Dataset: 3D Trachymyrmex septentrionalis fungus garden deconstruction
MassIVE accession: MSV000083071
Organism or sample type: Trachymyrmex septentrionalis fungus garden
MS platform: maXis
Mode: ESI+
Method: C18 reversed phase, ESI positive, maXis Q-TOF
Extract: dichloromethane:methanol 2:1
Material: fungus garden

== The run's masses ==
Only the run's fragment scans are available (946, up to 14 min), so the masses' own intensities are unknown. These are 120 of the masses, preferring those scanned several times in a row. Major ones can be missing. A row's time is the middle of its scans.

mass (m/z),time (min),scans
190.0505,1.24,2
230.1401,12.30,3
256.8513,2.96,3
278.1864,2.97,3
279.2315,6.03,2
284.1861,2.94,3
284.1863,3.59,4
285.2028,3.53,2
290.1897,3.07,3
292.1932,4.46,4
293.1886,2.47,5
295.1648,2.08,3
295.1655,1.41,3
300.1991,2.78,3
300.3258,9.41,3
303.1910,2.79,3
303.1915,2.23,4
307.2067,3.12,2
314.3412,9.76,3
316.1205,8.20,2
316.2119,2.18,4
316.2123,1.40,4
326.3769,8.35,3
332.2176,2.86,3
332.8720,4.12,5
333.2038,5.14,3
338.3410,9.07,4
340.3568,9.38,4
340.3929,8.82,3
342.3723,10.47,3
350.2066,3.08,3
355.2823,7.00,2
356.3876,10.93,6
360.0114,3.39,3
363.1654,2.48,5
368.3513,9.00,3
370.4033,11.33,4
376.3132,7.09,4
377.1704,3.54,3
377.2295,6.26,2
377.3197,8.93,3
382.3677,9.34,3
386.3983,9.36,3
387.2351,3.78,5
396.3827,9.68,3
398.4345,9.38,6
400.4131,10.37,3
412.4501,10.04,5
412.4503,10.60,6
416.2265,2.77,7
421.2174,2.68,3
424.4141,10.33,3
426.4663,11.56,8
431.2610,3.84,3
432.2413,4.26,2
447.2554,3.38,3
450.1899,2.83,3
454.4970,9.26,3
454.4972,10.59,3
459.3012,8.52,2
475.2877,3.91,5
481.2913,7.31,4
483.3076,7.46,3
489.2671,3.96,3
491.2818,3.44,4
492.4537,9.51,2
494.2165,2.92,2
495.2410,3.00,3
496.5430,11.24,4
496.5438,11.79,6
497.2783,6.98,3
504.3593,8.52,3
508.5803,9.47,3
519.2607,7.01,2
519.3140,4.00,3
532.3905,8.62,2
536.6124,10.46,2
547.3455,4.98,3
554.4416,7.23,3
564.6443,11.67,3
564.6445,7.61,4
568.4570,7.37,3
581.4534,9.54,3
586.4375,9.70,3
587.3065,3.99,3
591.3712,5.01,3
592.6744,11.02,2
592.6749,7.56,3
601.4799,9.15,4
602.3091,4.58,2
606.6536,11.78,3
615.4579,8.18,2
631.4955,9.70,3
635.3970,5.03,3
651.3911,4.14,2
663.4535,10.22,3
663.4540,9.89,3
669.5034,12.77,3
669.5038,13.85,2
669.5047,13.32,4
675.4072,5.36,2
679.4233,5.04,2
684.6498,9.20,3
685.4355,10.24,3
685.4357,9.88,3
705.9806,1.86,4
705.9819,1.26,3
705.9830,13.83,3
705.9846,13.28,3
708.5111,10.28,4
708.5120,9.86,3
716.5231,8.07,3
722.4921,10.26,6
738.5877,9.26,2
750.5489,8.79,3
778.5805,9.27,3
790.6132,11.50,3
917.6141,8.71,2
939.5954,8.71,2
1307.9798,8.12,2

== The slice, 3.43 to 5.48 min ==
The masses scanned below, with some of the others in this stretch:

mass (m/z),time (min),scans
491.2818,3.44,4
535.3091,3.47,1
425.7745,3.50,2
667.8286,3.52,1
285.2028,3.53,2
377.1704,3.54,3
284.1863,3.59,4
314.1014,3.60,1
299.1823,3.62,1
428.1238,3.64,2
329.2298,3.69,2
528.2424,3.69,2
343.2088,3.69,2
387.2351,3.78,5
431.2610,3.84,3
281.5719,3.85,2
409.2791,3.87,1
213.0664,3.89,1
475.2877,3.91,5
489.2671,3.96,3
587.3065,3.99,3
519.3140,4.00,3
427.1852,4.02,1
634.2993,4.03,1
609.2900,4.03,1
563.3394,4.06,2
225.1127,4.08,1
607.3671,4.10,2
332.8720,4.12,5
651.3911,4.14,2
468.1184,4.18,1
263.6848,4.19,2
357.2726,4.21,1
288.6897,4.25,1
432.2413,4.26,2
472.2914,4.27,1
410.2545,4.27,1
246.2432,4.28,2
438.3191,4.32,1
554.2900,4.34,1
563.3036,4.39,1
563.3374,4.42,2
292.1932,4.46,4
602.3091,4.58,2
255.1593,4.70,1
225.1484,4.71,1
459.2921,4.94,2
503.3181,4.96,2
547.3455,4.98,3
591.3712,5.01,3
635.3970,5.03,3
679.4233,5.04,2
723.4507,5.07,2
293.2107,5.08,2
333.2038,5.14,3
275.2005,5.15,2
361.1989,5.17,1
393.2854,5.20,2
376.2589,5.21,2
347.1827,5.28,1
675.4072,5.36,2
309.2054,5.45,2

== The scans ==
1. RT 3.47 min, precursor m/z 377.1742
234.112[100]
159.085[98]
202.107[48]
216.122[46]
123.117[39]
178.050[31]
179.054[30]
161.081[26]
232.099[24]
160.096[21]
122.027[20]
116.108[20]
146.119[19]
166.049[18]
C16H29N2O6S+; most likely C16H28N2O6S as [M+H]+. No structure assigned. (p = 0.88). Class: Carboxylic acids and derivatives. A better scan would help confirm this.
Candidates for C16H28N2O6S [M+H]+, with the chance of each:
- CCCCCC(=O)CCSCC(NC(=O)CCC(N)C(=O)O)C(=O)O (in silico) (0.15)
- other (0.85)
Peak assignments:
- 116.108 C6H14NO+
- 122.027 C3H8NO2S+
- 123.117 C9H15+
- 146.119 C7H16NO2+
- 159.085 C8H15OS+
- 161.081 C7H13O4+
- 178.050 C9H8NO3+
- 179.054 C10H11OS+
- 202.107 C9H16NO4+ (C7H13NO2S lost)
- 216.122 C10H18NO4+ (C6H11NO2S lost)
- 232.099 C13H14NO3+
- 234.112 C13H16NO3+

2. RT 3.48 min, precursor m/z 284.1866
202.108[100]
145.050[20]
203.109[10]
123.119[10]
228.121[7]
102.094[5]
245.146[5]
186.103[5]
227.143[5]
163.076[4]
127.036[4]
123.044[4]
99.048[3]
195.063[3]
Best ion formula, uncertain: C15H26NO4+. A better scan would help confirm this. (p = 0.57).
Peak assignments:
- 145.050 C6H9O4+ (C9H17N lost)
- 202.108 C9H16NO4+ (C6H10 lost)

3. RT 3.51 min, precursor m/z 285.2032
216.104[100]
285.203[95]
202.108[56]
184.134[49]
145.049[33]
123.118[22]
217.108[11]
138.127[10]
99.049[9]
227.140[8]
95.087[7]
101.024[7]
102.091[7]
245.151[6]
Formula: undetermined. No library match.

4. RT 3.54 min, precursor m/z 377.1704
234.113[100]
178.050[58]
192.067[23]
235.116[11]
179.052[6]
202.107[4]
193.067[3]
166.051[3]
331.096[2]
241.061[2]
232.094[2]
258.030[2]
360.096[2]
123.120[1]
C19H25N2O6+; most likely C19H24N2O6 as [M+H]+. No structure assigned. (p = 0.84). Class: Carboxylic acids and derivatives.
Candidates for C19H24N2O6 [M+H]+, with the chance of each:
- CC(C)CC(C(=O)N1CCCC1C(=O)O)N1Cc2c(O)cc(O)cc2C1=O (in silico) (0.18)
- other (0.82)
Peak assignments:
- 178.050 C9H8NO3+ (C10H17NO3 lost)
- 192.067 C10H10NO3+ (C9H15NO3 lost)
- 234.113 C13H16NO3+ (C6H9NO3 lost)

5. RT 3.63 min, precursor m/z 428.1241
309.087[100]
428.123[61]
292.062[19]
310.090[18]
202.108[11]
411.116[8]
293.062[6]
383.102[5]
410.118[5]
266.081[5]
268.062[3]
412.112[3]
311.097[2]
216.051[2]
Best ion formula, uncertain: C24H18N3O5+. (p = 0.65).
Peak assignments:
- 266.081 C16H12NO3+ (C8H6N2O2 lost)
- 292.062 C17H10NO4+ (C7H8N2O lost)
- 309.087 C17H13N2O4+ (C7H5NO lost)
- 383.102 C23H15N2O4+ (CH3NO lost)
- 410.118 C24H16N3O4+ (H2O lost)
- 428.123 precursor

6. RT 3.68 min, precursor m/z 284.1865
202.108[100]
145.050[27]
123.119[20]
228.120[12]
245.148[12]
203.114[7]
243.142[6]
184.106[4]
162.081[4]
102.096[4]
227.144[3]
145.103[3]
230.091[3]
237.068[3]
Best ion formula, uncertain: C15H26NO4+. A better scan would help confirm this. (p = 0.59).
Peak assignments:
- 145.050 C6H9O4+ (C9H17N lost)
- 202.108 C9H16NO4+ (C6H10 lost)

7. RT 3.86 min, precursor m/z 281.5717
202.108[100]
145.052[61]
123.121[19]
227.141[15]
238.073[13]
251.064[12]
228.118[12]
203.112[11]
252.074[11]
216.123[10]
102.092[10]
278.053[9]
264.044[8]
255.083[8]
Formula: undetermined. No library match.

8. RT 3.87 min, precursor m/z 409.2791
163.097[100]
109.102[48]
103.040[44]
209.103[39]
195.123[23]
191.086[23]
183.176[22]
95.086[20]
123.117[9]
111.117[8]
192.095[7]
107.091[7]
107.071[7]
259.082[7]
Best ion formula, uncertain: C20H41O8+. A better scan would help confirm this. (p = 0.69).
Peak assignments:
- 95.086 C7H11+
- 103.040 C4H7O3+
- 107.071 C4H11O3+
- 109.102 C8H13+
- 111.117 C8H15+
- 123.117 C9H15+
- 163.097 C7H15O4+
- 183.176 C12H23O+
- 195.123 C8H19O5+
- 209.103 C8H17O6+

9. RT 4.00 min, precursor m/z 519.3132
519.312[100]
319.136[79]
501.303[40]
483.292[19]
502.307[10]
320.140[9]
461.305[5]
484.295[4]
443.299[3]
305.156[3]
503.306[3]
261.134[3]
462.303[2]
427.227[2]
Neutral losses: H2O to 501.303, 2 H2O to 483.292. Formula: undetermined. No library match.

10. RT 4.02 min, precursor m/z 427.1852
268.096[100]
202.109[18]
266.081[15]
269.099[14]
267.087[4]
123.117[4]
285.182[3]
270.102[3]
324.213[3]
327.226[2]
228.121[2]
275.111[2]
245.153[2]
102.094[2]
Best ion formula, uncertain: C23H27N2O6+. (p = 0.68).
Peak assignments:
- 202.109 C9H16NO4+
- 266.081 C16H12NO3+ (C7H15NO3 lost)
- 268.096 C13H16O6+•

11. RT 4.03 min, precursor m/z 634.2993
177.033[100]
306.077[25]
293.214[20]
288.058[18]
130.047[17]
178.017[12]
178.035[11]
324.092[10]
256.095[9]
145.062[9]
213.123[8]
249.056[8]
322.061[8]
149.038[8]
Best ion formula, uncertain: C28H48N3O11S+. (p = 0.81).
Peak assignments:
- 145.062 C5H9N2O3+

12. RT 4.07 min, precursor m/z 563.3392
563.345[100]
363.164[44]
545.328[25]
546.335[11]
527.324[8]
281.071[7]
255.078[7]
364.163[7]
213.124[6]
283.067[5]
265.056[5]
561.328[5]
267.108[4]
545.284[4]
Formula: undetermined. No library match.

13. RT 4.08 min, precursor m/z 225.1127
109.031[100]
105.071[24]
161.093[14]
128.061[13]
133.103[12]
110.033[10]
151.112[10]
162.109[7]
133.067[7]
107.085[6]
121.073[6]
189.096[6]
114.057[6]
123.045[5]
The ion is C12H17O4+. This ion alone may not settle the call. Some main peaks are unassigned, so the spectrum may be mixed.

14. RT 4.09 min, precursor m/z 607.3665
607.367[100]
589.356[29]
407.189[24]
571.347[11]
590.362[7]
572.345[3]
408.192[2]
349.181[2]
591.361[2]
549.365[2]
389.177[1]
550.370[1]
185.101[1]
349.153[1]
Neutral losses: H2O to 589.356, 2 H2O to 571.347. Formula: undetermined. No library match.

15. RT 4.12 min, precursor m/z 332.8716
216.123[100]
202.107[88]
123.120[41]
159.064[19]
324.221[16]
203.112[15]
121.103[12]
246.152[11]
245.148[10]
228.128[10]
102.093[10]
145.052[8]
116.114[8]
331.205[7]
Fragments with one fitting formula: 102.093 C5H12NO+. Formula: undetermined. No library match.

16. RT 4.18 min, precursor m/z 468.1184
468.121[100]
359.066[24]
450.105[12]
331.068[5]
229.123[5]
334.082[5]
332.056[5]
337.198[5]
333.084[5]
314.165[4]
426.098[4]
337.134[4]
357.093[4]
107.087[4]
Fragments with one fitting formula: 107.087 C8H11+. Formula: undetermined. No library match.

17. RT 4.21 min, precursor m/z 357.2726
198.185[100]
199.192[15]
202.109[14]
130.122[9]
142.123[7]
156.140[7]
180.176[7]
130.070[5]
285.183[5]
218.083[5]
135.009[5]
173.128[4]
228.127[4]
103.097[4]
C19H37N2O4+; most likely C19H36N2O4 as [M+H]+. No structure assigned. (p = 0.83). Class: Carboxylic acids and derivatives. A better scan would help confirm this.
Peak assignments:
- 130.122 C7H16NO+
- 142.123 C8H16NO+
- 173.128 C8H17N2O2+ (C11H20O2 lost)
- 180.176 C12H22N+ (C7H15NO4 lost)
- 198.185 C12H24NO+ (C7H13NO3 lost)
- 202.109 C9H16NO4+ (C10H21N lost)
- 285.183 C14H25N2O4+ (C5H12 lost)

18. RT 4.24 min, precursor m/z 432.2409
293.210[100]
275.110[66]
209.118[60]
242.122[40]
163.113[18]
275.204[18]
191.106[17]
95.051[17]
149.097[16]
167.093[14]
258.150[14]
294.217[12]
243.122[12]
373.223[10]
Fragments with one fitting formula: 149.097 C10H13O+. Formula: undetermined. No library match.

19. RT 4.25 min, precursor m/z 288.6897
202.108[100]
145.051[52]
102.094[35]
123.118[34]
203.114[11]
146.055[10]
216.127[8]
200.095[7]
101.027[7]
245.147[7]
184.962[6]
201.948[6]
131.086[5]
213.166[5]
Formula: undetermined. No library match.

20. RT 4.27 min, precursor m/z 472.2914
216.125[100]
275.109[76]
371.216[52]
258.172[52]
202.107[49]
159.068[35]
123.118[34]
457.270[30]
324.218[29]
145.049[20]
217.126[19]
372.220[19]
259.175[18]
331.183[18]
Fragments with one fitting formula: 123.118 C9H15+. Formula: undetermined. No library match.

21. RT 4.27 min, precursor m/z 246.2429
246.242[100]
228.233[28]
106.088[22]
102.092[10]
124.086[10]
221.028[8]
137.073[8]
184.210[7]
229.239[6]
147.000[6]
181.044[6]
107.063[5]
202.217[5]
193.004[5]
The ion is C14H32NO2+.

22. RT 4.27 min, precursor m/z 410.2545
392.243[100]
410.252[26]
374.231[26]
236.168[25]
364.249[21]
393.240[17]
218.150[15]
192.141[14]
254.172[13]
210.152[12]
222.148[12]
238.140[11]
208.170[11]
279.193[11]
Best ion formula, uncertain: C22H36NO6+. (p = 0.84).
Peak assignments:
- 208.170 C13H22NO+
- 364.249 C21H34NO4+ (CH2O2 lost)
- 374.231 C22H32NO4+ (2 H2O lost)
- 392.243 C22H34NO5+ (H2O lost)
- 410.252 precursor

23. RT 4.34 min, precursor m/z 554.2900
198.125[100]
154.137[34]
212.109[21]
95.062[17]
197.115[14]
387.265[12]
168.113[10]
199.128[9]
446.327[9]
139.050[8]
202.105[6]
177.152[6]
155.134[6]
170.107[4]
Fragments with one fitting formula: 168.113 C8H14N3O+, 139.050 C6H7N2O2+. Formula: undetermined. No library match.

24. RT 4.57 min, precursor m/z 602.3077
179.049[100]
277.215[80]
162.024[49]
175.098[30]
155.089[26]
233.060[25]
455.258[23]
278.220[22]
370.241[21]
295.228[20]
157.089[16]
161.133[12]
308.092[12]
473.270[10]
C28H48N3O9S+; most likely C28H47N3O9S as [M+H]+. No structure assigned. (p = 0.81). Class: Carboxylic acids and derivatives.
Peak assignments:
- 155.089 C9H15S+
- 157.089 C11H11N+•
- 161.133 C12H17+
- 175.098 C8H15O4+
- 277.215 C13H29N2O4+
- 295.228 C18H31O3+
- 473.270 C23H41N2O6S+ (C5H7NO3 lost)

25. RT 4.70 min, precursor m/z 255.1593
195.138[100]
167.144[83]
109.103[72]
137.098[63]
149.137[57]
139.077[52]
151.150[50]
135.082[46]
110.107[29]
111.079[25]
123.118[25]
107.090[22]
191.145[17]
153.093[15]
The ion is C14H23O4+. A better scan would help confirm this. Some main peaks are unassigned, so the spectrum may be mixed.

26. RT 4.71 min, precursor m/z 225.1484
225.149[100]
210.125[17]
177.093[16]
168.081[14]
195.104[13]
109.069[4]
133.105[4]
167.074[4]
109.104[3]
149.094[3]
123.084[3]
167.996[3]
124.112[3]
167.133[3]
Best ion formula, uncertain: C13H21O3+.

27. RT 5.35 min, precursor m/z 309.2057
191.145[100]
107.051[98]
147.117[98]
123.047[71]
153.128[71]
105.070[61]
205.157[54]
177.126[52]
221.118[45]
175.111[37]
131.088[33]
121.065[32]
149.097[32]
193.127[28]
The ion is C18H29O4+. (p = 0.99).
Peak assignments:
- 105.070 C8H9+
- 121.065 C8H9O+ (C10H20O3 lost)
- 147.117 C11H15+ (C7H14O4 lost)
- 149.097 C10H13O+ (C8H16O3 lost)
- 153.128 C10H17O+ (C8H12O3 lost)
- 175.111 C12H15O+ (C6H14O3 lost)
- 191.145 C13H19O+ (C5H10O3 lost)
- 221.118 C13H17O3+ (C5H12O lost)

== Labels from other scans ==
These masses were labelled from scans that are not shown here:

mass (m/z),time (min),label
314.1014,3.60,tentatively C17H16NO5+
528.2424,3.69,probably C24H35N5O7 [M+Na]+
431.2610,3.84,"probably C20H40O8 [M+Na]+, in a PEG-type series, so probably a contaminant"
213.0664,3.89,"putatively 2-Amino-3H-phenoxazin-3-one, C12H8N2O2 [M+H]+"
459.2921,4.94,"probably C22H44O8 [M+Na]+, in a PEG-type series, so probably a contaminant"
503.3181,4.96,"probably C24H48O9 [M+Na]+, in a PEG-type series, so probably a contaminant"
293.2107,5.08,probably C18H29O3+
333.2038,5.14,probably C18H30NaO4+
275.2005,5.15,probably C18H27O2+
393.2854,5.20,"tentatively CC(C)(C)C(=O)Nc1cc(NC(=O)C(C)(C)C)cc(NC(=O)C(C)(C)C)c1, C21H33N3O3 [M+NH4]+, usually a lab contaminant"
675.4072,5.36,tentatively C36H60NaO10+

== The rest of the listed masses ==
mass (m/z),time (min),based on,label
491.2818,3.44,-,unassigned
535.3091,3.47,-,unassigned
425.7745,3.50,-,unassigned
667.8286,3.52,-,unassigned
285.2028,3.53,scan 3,unassigned
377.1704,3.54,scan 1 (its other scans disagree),probably C16H28N2O6S [M+H]+
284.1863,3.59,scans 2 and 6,tentatively C15H26NO4+
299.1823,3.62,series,"probably a PEG-type polymer or detergent, in a series 44.026 Da apart in neutral mass"
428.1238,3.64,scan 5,tentatively C24H18N3O5+
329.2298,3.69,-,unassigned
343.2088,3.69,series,"probably a PEG-type polymer or detergent, in a series 44.026 Da apart in neutral mass"
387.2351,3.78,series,"probably a PEG-type polymer or detergent, in a series 44.026 Da apart in neutral mass"
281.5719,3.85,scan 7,unassigned
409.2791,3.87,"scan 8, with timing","probably [M+H]+ of the molecule that gives 431.2610 (C20H40O8), in a PEG-type series, so probably a contaminant"
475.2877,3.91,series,"probably a PEG-type polymer or detergent, in a series 44.026 Da apart in neutral mass"
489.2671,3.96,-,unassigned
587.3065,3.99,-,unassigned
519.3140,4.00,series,"probably a PEG-type polymer or detergent, in a series 44.026 Da apart in neutral mass"
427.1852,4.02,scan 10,tentatively C23H27N2O6+
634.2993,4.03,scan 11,tentatively C28H48N3O11S+
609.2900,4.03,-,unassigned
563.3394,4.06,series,"probably a PEG-type polymer or detergent, in a series 44.026 Da apart in neutral mass"
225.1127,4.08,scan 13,probably C12H17O4+ (the spectrum may be mixed)
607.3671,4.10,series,"probably a PEG-type polymer or detergent, in a series 44.026 Da apart in neutral mass"
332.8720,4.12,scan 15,unassigned
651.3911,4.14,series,"probably a PEG-type polymer or detergent, in a series 44.026 Da apart in neutral mass"
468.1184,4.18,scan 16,unassigned
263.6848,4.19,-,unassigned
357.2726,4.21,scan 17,probably C19H36N2O4 [M+H]+
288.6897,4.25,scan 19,unassigned
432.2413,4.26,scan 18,unassigned
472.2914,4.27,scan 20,unassigned
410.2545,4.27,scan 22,tentatively C22H36NO6+
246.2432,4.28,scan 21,probably C14H32NO2+
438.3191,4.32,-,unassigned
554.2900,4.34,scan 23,unassigned
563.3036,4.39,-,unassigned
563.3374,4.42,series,"probably a PEG-type polymer or detergent, in a series 44.026 Da apart in neutral mass"
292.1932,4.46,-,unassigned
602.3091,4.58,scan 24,probably C28H47N3O9S [M+H]+
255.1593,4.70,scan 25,probably C14H23O4+ (the spectrum may be mixed)
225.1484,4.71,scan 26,tentatively C13H21O3+
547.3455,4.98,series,"probably a PEG-type polymer or detergent, in a series 44.026 Da apart in neutral mass"
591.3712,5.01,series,"probably a PEG-type polymer or detergent, in a series 44.026 Da apart in neutral mass"
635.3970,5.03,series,"probably a PEG-type polymer or detergent, in a series 44.026 Da apart in neutral mass"
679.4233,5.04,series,"probably a PEG-type polymer or detergent, in a series 44.026 Da apart in neutral mass"
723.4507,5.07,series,"probably a PEG-type polymer or detergent, in a series 44.026 Da apart in neutral mass"
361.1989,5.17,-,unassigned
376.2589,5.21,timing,"probably [M+H]+ of the molecule that gives 393.2854 (C21H33N3O3), usually a lab contaminant"
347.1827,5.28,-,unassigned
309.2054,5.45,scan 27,C18H29O4+

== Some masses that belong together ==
- At 3.84 min, 2 masses probably come from one molecule, C20H40O8, in a PEG-type series, so probably a contaminant: 431.2610 [M+Na]+ and 409.2791 [M+H]+.
- At 5.20 min, 2 masses probably come from one molecule, tentatively CC(C)(C)C(=O)Nc1cc(NC(=O)C(C)(C)C)cc(NC(=O)C(C)(C)C)c1 (C21H33N3O3), usually a lab contaminant: 393.2854 [M+NH4]+ and 376.2589 [M+H]+.